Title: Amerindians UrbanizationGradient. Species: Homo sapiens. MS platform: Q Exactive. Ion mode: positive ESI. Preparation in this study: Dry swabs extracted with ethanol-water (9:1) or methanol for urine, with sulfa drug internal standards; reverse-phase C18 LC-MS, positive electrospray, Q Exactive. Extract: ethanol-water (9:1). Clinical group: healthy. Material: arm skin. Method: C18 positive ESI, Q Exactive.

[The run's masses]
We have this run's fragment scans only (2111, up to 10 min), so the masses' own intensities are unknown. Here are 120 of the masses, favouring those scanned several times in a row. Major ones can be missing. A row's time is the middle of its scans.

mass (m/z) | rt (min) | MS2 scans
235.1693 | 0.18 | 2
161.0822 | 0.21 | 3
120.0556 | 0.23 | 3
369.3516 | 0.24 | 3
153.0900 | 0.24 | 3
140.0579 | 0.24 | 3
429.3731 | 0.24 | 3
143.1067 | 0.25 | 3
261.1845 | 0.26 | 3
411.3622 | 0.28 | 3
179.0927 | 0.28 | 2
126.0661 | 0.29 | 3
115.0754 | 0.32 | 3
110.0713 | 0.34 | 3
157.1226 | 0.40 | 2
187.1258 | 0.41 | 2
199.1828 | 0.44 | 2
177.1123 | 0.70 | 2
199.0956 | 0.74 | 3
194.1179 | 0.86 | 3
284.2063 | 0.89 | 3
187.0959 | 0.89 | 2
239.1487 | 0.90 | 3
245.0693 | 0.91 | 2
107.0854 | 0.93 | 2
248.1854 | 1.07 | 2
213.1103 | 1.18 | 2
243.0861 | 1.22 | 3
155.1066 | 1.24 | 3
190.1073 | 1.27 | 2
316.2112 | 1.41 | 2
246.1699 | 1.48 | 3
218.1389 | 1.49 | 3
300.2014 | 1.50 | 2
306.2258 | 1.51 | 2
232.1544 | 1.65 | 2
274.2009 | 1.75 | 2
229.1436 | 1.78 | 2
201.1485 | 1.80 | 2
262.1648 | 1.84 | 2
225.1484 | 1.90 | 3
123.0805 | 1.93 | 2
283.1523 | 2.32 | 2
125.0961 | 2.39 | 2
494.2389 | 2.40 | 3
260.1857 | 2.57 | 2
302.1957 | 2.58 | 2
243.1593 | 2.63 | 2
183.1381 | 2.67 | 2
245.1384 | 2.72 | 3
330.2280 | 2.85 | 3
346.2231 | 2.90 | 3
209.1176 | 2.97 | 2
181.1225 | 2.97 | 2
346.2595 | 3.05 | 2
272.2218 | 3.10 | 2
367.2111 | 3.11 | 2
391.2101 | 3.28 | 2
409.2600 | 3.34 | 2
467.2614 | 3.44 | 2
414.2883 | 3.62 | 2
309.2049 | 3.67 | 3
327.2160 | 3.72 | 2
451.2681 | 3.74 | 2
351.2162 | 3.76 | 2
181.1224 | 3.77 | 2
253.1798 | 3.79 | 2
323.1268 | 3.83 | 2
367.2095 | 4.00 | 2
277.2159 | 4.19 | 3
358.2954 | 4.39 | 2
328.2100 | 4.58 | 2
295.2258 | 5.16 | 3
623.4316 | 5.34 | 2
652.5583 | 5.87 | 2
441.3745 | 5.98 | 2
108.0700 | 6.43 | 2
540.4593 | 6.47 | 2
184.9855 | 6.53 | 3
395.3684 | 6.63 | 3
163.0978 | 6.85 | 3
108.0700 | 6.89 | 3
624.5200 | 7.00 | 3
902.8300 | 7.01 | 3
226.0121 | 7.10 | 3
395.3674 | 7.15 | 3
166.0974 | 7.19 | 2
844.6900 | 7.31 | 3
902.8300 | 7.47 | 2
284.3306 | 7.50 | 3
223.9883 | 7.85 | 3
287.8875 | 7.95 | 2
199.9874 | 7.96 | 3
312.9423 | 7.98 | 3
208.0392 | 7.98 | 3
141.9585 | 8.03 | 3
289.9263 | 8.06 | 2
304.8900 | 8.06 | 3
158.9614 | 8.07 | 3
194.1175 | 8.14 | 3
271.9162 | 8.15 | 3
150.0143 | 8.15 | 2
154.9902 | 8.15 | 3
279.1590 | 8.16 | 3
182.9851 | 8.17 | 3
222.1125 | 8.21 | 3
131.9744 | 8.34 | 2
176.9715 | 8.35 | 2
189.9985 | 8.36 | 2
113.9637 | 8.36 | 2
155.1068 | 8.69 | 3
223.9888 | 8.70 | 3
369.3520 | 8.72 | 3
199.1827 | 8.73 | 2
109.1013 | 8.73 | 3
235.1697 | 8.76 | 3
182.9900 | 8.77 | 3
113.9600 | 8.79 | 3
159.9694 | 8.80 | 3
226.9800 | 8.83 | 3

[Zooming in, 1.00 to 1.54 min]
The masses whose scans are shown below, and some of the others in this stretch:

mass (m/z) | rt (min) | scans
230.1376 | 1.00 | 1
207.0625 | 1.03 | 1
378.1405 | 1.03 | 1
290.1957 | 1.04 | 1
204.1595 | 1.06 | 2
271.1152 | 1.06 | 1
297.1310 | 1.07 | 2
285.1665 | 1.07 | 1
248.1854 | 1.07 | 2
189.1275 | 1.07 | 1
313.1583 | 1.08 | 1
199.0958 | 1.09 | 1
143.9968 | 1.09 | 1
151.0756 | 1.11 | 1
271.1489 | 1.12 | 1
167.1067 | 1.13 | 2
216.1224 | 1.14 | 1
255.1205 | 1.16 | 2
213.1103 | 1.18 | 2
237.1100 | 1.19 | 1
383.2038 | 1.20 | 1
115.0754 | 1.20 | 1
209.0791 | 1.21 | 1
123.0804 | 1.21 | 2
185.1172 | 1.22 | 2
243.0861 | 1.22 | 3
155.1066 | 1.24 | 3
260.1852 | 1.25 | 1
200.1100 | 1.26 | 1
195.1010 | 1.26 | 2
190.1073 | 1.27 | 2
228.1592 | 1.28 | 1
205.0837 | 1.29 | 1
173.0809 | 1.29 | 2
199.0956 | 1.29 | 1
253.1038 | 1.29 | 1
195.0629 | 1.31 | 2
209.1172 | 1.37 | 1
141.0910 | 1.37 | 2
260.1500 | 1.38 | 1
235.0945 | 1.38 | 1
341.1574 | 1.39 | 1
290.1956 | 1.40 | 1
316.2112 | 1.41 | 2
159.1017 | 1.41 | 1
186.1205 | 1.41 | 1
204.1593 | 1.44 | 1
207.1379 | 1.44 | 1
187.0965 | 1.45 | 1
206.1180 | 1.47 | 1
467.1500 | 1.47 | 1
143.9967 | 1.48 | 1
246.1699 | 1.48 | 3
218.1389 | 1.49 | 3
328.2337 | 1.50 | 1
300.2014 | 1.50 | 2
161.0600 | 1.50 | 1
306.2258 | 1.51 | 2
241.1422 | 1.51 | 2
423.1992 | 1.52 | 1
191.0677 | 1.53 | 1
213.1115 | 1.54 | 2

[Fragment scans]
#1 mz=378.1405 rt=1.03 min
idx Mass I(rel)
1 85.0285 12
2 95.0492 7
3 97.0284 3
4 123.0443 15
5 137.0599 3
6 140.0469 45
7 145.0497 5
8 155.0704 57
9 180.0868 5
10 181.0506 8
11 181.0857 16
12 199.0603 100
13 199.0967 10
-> Assigned ions: 199.0603 C9H11O5+, 155.0704 C8H11O3+. Glucosyringic acid, COc1cc(C(=O)O)cc(OC)c1OC1OC(CO)C(O)C(O)C1O or a close isomer (C15H20O10, [M+NH4]+). Estimated probability 0.93. Class: Tannins.
Chance of each structure for C15H20O10 [M+NH4]+: Glucosyringic acid, COc1cc(C(=O)O)cc(OC)c1OC1OC(CO)C(O)C(O)C1O (40%); Benzoic acid + 1O, 2MeO, O-Hex, COc1cc(C(=O)OC2OC(CO)C(O)C(O)C2O)cc(OC)c1O (12%); none of these (48%)

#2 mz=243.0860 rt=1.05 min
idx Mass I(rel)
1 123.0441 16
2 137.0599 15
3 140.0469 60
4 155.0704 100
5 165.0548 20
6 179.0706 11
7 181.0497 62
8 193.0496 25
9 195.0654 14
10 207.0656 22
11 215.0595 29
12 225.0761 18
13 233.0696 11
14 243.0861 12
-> Assigned product ions: 207.0656 C11H11O4+, 193.0496 C10H9O4+, 181.0497 C9H9O4+, 155.0704 C8H11O3+. Ion C11H15O6+, likely [M+H]+ of C11H14O6; structure open. Estimated probability 0.99. Class: Organooxygen compounds.
Chance of each structure for C11H14O6 [M+H]+: 2,3-dihydroxy-1-(4-hydroxy-3,5-dimethoxyphenyl)propan-1-one, COc1cc(C(=O)C(O)CO)cc(OC)c1O (48%); methyl 2-hydroxy-2-(4-hydroxy-3,5-dimethoxyphenyl)acetate, COC(=O)C(O)c1cc(OC)c(O)c(OC)c1 (4%); none of these (48%)

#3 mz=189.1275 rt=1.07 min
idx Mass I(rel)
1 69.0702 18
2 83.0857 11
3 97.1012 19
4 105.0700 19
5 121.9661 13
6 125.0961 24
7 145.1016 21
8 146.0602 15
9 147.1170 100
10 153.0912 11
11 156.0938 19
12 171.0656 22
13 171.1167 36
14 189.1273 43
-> Assigned product ions: 171.1167 C13H15+, 147.1170 C11H15+, 145.1016 C11H13+, 105.0700 C8H9+. Composition C13H17O+; not identified further. Estimated probability 0.99.

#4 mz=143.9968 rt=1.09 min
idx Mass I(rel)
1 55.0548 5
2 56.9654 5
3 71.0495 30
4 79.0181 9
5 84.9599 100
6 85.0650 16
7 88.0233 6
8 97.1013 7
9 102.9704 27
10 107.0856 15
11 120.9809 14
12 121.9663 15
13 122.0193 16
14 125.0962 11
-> Likely calcium adduct ion: CaC3H6NO3+. Estimated probability 0.54.

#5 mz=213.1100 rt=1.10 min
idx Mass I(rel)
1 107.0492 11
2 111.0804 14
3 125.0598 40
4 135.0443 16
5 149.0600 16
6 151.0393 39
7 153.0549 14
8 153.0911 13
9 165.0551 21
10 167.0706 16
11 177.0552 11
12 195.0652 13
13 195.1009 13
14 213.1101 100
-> Best ion formula, uncertain: C9H18NaO4+. This spectrum alone may not be enough to confirm it.

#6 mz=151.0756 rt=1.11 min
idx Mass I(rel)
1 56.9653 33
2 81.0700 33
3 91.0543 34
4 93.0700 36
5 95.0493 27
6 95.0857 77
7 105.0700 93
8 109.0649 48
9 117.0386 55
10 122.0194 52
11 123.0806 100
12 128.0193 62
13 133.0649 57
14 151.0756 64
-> Fragments: 105.0700 C8H9+, 95.0857 C7H11+. Composition C9H11O2+; not identified further. Estimated probability 1.00.
Chance of each structure for C9H10O2 [M+H]+: 1-Phenylethyl formate, CC(OC=O)c1ccccc1 (10%); bicyclo[4.1.0]hept-2-ene-1,2-dicarbaldehyde, O=CC1=CCCC2CC12C=O (5%); none of these (85%)

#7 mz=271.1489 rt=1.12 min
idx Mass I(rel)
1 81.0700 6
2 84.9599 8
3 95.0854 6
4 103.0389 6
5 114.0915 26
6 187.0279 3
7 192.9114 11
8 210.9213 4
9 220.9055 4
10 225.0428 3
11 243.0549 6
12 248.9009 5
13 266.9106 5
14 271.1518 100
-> Small ions: 95.0854 C7H11+, 81.0700 C6H9+.

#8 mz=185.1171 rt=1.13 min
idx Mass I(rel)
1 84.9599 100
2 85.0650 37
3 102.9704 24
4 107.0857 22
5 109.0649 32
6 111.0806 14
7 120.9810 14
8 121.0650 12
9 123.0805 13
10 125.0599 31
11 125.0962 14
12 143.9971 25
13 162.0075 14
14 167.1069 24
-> Precursor loses H2O to 167.1069. Ion C10H17O3+, likely [M+H]+ of C10H16O3; structure open. Estimated probability 0.85.

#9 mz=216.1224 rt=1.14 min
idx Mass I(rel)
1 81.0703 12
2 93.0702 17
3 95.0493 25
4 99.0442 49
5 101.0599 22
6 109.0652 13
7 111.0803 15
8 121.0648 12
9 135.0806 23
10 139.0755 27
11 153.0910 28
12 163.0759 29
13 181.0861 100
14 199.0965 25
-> Fragment formulas: 181.0861 C10H13O3+, 99.0442 C5H7O2+. Ion C10H18NO4+, likely [M+NH4]+ of C10H14O4; structure open. Estimated probability 0.99.
Chance of each structure for C10H14O4 [M+NH4]+: 1-(2-methyl-5-oxooxolan-2-yl)pentane-1,4-dione, CC(=O)CCC(=O)C1(C)CCC(=O)O1 (23%); CC1C2OC3(C)CC(=O)C1CC3(O)O2 (3%); none of these (74%)

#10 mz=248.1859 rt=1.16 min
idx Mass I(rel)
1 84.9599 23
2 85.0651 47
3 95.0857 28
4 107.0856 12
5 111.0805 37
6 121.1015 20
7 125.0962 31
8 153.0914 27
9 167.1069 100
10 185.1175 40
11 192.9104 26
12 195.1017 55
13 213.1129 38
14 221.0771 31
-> Assigned product ions: 167.1069 C10H15O2+, 85.0651 C5H9O+. Ion C12H26NO4+, likely [M+NH4]+ of C12H22O4; structure open. Estimated probability 0.94.

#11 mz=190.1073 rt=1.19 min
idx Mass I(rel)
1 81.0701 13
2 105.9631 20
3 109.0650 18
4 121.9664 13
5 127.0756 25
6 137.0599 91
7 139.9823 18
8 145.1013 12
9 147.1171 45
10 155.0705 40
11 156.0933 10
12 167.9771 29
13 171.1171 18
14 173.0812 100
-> Fragments: 173.0812 C8H13O4+, 155.0705 C8H11O3+, 137.0599 C8H9O2+, 127.0756 C7H11O2+. Ion C8H16NO4+, likely [M+NH4]+ of C8H12O4; structure open. Estimated probability 0.91.

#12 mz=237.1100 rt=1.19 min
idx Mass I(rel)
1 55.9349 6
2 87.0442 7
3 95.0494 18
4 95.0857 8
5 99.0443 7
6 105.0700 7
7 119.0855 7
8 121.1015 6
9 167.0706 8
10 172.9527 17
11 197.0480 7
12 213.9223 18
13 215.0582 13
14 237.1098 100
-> Small ions: 95.0857 C7H11+, 87.0442 C4H7O2+.

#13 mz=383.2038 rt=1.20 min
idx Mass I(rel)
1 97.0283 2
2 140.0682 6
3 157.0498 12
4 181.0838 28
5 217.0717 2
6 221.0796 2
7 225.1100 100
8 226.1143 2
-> Candidate ion formulas, none certain: C18H32NaO7+ 0.29.

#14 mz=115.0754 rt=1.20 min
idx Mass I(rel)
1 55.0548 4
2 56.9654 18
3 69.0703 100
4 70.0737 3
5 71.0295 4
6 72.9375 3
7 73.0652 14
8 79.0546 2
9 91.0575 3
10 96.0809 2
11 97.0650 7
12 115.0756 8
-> Assigned ions: 97.0650 C6H9O+, 73.0652 C4H9O+, 69.0703 C5H9+. Ion C6H11O2+, likely [M+H]+ of C6H10O2; structure open. Estimated probability 0.95. Class: Lactones.
Chance of each structure for C6H10O2 [M+H]+: Caprolactone, O=C1CCCCCO1 (26%); 5-Hexanolide, CC1CCCC(=O)O1 (5%); Gamma-Caprolactone, CCC1CCC(=O)O1 (4%); none of these (65%)

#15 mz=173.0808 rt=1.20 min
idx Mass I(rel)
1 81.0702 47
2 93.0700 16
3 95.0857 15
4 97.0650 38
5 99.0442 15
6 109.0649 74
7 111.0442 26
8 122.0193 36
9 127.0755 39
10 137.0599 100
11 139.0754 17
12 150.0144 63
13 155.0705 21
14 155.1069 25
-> Elutes with scan 11, and the two masses fit one molecule, C8H12O4, as [M+NH4]+ there and [M+H]+ here. So this ion is probably C8H13O4+.

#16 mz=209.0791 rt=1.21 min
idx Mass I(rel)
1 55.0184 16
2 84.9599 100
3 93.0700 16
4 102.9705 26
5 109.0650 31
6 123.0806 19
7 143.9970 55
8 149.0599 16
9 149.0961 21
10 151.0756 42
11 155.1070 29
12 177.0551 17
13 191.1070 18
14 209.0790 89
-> Best ion formula, uncertain: C9H14NaO4+. This ion alone may not settle the call.

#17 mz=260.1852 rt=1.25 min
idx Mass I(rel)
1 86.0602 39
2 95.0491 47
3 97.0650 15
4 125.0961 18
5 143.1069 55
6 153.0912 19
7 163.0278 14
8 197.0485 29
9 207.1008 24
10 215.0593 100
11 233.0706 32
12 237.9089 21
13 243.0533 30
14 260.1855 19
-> Best ion formula, uncertain: C13H26NO4+. This scan alone may not settle the call. Some main peaks are unassigned, so the spectrum may be mixed.

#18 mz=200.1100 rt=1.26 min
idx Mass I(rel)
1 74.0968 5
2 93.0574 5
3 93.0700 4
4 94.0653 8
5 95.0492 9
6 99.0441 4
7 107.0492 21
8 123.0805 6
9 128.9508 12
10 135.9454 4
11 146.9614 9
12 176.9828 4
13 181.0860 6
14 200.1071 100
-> Small ions: 94.0653 C6H8N+, 93.0700 C7H9+, 74.0968 C4H12N+.

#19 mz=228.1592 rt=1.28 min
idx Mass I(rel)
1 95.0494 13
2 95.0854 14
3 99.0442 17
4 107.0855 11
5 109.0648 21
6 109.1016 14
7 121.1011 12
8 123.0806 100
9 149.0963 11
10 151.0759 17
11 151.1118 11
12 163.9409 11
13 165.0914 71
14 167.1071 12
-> Assigned ions: 165.0914 C10H13O2+, 109.0648 C7H9O+, 99.0442 C5H7O2+. Ion C12H22NO3+, likely [M+NH4]+ of C12H18O3; structure open. Estimated probability 0.80.

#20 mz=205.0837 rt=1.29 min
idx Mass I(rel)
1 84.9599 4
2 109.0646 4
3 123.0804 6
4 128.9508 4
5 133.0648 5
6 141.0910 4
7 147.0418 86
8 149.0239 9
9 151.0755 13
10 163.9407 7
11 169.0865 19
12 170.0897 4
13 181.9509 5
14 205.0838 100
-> Assigned product ions: 169.0865 C9H13O3+, 147.0418 C7H8NaO2+. Best ion formula, uncertain: C10H14NaO3+. Estimated probability 0.78.

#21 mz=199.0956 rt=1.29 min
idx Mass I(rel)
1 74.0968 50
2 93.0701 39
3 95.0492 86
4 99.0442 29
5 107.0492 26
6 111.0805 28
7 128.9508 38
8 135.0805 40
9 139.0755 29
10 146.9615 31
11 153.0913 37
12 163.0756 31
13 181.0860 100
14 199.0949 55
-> Precursor loses H2O to 181.0860, 2 H2O to 163.0756, CH2O2 to 153.0913, CH2O2 + H2O to 135.0805. Small ions: 93.0701 C7H9+.

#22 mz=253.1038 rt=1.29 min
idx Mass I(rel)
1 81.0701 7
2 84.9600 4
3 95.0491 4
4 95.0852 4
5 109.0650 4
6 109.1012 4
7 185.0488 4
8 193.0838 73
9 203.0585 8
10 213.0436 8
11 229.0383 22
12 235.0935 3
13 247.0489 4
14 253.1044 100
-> Precursor loses C2H4O2 to 193.0838. Assigned product ions: 193.0838 C9H14NaO3+, 109.1012 C8H13+, 109.0650 C7H9O+, 95.0852 C7H11+, 95.0491 C6H7O+, 81.0701 C6H9+. Best ion formula, uncertain: C11H18NaO5+. Estimated probability 0.74.

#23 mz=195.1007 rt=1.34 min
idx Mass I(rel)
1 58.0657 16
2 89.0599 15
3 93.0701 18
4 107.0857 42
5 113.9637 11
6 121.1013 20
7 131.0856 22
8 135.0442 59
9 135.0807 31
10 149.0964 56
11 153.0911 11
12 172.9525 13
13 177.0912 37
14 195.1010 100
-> Precursor loses H2O to 177.0912, CH2O2 to 149.0964, C2H4O2 to 135.0807, CH2O2 + H2O to 131.0856. Small ions: 131.0856 C10H11+, 107.0857 C8H11+, 93.0701 C7H9+, 89.0599 C4H9O2+, 58.0657 C3H8N+. Possible markers: 89.0599 (polyethylene glycol unit).

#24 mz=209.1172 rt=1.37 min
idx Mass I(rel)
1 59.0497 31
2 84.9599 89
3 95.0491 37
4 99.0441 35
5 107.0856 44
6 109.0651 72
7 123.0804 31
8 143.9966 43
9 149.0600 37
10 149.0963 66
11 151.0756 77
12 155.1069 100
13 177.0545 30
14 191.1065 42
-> Fragments: 155.1069 C9H15O2+, 151.0756 C9H11O2+, 109.0651 C7H9O+. Composition C12H17O3+; not identified further. Estimated probability 1.00.

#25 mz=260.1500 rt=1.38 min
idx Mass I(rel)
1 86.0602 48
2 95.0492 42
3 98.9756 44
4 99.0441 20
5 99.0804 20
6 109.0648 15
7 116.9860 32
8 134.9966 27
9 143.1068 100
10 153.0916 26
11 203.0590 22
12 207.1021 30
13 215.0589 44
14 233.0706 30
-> Assigned ions: 207.1021 C12H15O3+, 143.1068 C8H15O2+, 95.0492 C6H7O+. Best ion formula, uncertain: C12H22NO5+. Estimated probability 0.86.

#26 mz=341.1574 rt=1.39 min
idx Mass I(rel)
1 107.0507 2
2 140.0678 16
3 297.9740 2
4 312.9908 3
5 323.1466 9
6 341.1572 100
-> Precursor loses H2O to 323.1466.

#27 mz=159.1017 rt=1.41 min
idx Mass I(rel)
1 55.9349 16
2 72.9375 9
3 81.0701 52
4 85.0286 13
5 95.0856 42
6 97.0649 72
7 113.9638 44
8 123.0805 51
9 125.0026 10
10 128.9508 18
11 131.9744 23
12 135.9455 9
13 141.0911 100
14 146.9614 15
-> Precursor loses H2O to 141.0911, CH2O2 + H2O to 95.0856. Assigned product ions: 141.0911 C8H13O2+, 97.0649 C6H9O+, 95.0856 C7H11+, 81.0701 C6H9+. Ion C8H15O3+, likely [M+H]+ of C8H14O3; structure open. Estimated probability 0.90.

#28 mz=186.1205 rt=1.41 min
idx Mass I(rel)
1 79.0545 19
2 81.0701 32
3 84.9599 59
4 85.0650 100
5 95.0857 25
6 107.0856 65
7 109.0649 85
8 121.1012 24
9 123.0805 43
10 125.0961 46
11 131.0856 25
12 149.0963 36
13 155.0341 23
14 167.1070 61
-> Ion C10H17O3+, likely [M+H]+ of C10H16O3; structure open. What was isolated is the M+1 isotope of that ion. Estimated probability 0.77.

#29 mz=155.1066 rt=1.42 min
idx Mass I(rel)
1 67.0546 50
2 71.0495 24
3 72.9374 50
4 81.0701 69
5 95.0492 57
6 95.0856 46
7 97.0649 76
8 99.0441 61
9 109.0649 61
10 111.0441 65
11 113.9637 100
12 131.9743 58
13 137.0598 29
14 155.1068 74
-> Precursor loses C2H6O to 109.0649, C4H8 to 99.0441, C2H4O2 to 95.0856. Composition C9H15O2+; not identified further. May be an in-source fragment. Estimated probability 1.00.

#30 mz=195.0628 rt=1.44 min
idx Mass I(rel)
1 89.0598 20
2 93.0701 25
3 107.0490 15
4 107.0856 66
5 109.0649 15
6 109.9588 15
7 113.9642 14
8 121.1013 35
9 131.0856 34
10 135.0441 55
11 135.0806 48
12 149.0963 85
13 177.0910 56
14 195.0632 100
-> This mass peaks at the same time as that of scan 11, and the two masses fit one molecule, C8H12O4, as [M+NH4]+ there and [M+Na]+ here. So this ion is probably C8H12NaO4+.

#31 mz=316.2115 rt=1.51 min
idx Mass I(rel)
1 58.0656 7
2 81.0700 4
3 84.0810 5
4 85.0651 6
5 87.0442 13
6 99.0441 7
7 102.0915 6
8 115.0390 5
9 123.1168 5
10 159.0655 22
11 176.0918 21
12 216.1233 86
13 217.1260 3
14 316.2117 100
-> Fragment formulas: 216.1233 C10H18NO4+, 176.0918 C7H14NO4+, 159.0655 C7H11O4+, 99.0441 C5H7O2+, 87.0442 C4H7O2+, 58.0656 C3H8N+. Tentatively COC(=O)CCC(=O)OCCN1C(C)(C)CC(O)CC1(C)C (C16H29NO5, [M+H]+). Estimated probability 0.63.
Chance of each structure for C16H29NO5 [M+H]+: COC(=O)CCC(=O)OCCN1C(C)(C)CC(O)CC1(C)C (63%); C=C(CC(=O)OC)OOCCN1C(C)(C)CC(O)CC1(C)C (6%); COC(=O)CCC(=O)OCCN1C(C)(C)CCC(O)C1(C)C (3%); none of these (28%)

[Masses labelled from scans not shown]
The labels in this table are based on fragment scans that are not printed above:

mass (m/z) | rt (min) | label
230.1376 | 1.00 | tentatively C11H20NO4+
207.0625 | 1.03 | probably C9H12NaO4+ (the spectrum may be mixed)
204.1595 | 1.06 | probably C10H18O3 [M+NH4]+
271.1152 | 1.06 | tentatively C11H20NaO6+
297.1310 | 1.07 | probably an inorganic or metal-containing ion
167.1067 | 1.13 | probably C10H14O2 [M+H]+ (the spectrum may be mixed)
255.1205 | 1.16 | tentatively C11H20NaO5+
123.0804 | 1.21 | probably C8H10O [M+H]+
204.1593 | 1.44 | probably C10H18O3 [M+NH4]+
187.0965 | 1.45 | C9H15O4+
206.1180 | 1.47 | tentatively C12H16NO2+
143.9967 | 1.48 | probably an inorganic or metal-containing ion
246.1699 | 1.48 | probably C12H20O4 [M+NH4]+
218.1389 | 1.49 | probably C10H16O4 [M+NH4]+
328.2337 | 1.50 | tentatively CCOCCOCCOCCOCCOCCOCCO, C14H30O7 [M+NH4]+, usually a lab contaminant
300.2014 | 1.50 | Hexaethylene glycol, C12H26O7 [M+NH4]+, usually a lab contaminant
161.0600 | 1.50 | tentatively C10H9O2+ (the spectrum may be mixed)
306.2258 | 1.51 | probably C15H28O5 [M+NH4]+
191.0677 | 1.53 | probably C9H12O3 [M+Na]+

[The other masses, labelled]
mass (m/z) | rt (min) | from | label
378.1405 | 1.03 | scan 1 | Glucosyringic acid or an isomer, C15H20O10 [M+NH4]+
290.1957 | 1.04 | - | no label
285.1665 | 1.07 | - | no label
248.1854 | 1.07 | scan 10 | probably C12H22O4 [M+NH4]+
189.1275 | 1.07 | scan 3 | C13H17O+
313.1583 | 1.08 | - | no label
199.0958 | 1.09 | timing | probably [M+H]+ of the molecule that gives 216.1224 (C10H14O4)
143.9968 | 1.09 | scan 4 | probably a calcium adduct ion
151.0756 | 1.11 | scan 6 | C9H11O2+
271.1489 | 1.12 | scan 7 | no label
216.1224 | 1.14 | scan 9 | probably C10H14O4 [M+NH4]+
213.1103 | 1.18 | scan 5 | tentatively C9H18NaO4+
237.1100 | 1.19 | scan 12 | no label
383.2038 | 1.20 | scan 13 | no label
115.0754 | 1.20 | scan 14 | probably C6H10O2 [M+H]+
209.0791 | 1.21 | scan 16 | tentatively C9H14NaO4+
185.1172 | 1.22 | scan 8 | probably C10H16O3 [M+H]+
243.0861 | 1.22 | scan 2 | probably C11H14O6 [M+H]+
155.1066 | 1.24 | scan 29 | C9H15O2+
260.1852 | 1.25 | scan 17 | tentatively C13H26NO4+ (the spectrum may be mixed)
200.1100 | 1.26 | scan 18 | no label
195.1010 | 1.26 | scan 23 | no label
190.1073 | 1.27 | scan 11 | probably C8H12O4 [M+NH4]+
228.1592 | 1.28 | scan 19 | probably C12H18O3 [M+NH4]+
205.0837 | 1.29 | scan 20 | tentatively C10H14NaO3+
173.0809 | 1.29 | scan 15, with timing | probably [M+H]+ of the molecule that gives 190.1073 (C8H12O4)
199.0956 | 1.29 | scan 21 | no label
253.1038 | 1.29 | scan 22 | tentatively C11H18NaO5+
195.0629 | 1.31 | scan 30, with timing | probably [M+Na]+ of the molecule that gives 190.1073 (C8H12O4)
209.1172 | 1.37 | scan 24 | C12H17O3+
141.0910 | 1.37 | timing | probably [M+H-H2O]+ of the molecule that gives 159.1017 (C8H14O3)
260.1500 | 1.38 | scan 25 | tentatively C12H22NO5+
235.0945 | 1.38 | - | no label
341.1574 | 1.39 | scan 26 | no label
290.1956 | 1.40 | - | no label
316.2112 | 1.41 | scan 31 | tentatively COC(=O)CCC(=O)OCCN1C(C)(C)CC(O)CC1(C)C, C16H29NO5 [M+H]+, usually a lab contaminant
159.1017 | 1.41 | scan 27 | probably C8H14O3 [M+H]+
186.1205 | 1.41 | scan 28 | perhaps an isotope peak of C10H17O3+
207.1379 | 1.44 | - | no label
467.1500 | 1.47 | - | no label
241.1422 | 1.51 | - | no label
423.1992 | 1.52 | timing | probably [2M+Na]+ of the molecule that gives 218.1389 (C10H16O4)
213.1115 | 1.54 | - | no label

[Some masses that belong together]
- At 1.14 min, 2 masses probably come from one molecule, C10H14O4: 216.1224 [M+NH4]+ and 199.0958 [M+H]+.
- At 1.27 min, 3 masses probably come from one molecule, C8H12O4: 190.1073 [M+NH4]+, 173.0809 [M+H]+ and 195.0629 [M+Na]+.
- At 1.41 min, 2 masses probably come from one molecule, C8H14O3: 159.1017 [M+H]+ and 141.0910 [M+H-H2O]+.
- At 1.49 min, 2 masses probably come from one molecule, C10H16O4: 218.1389 [M+NH4]+ and 423.1992 [2M+Na]+.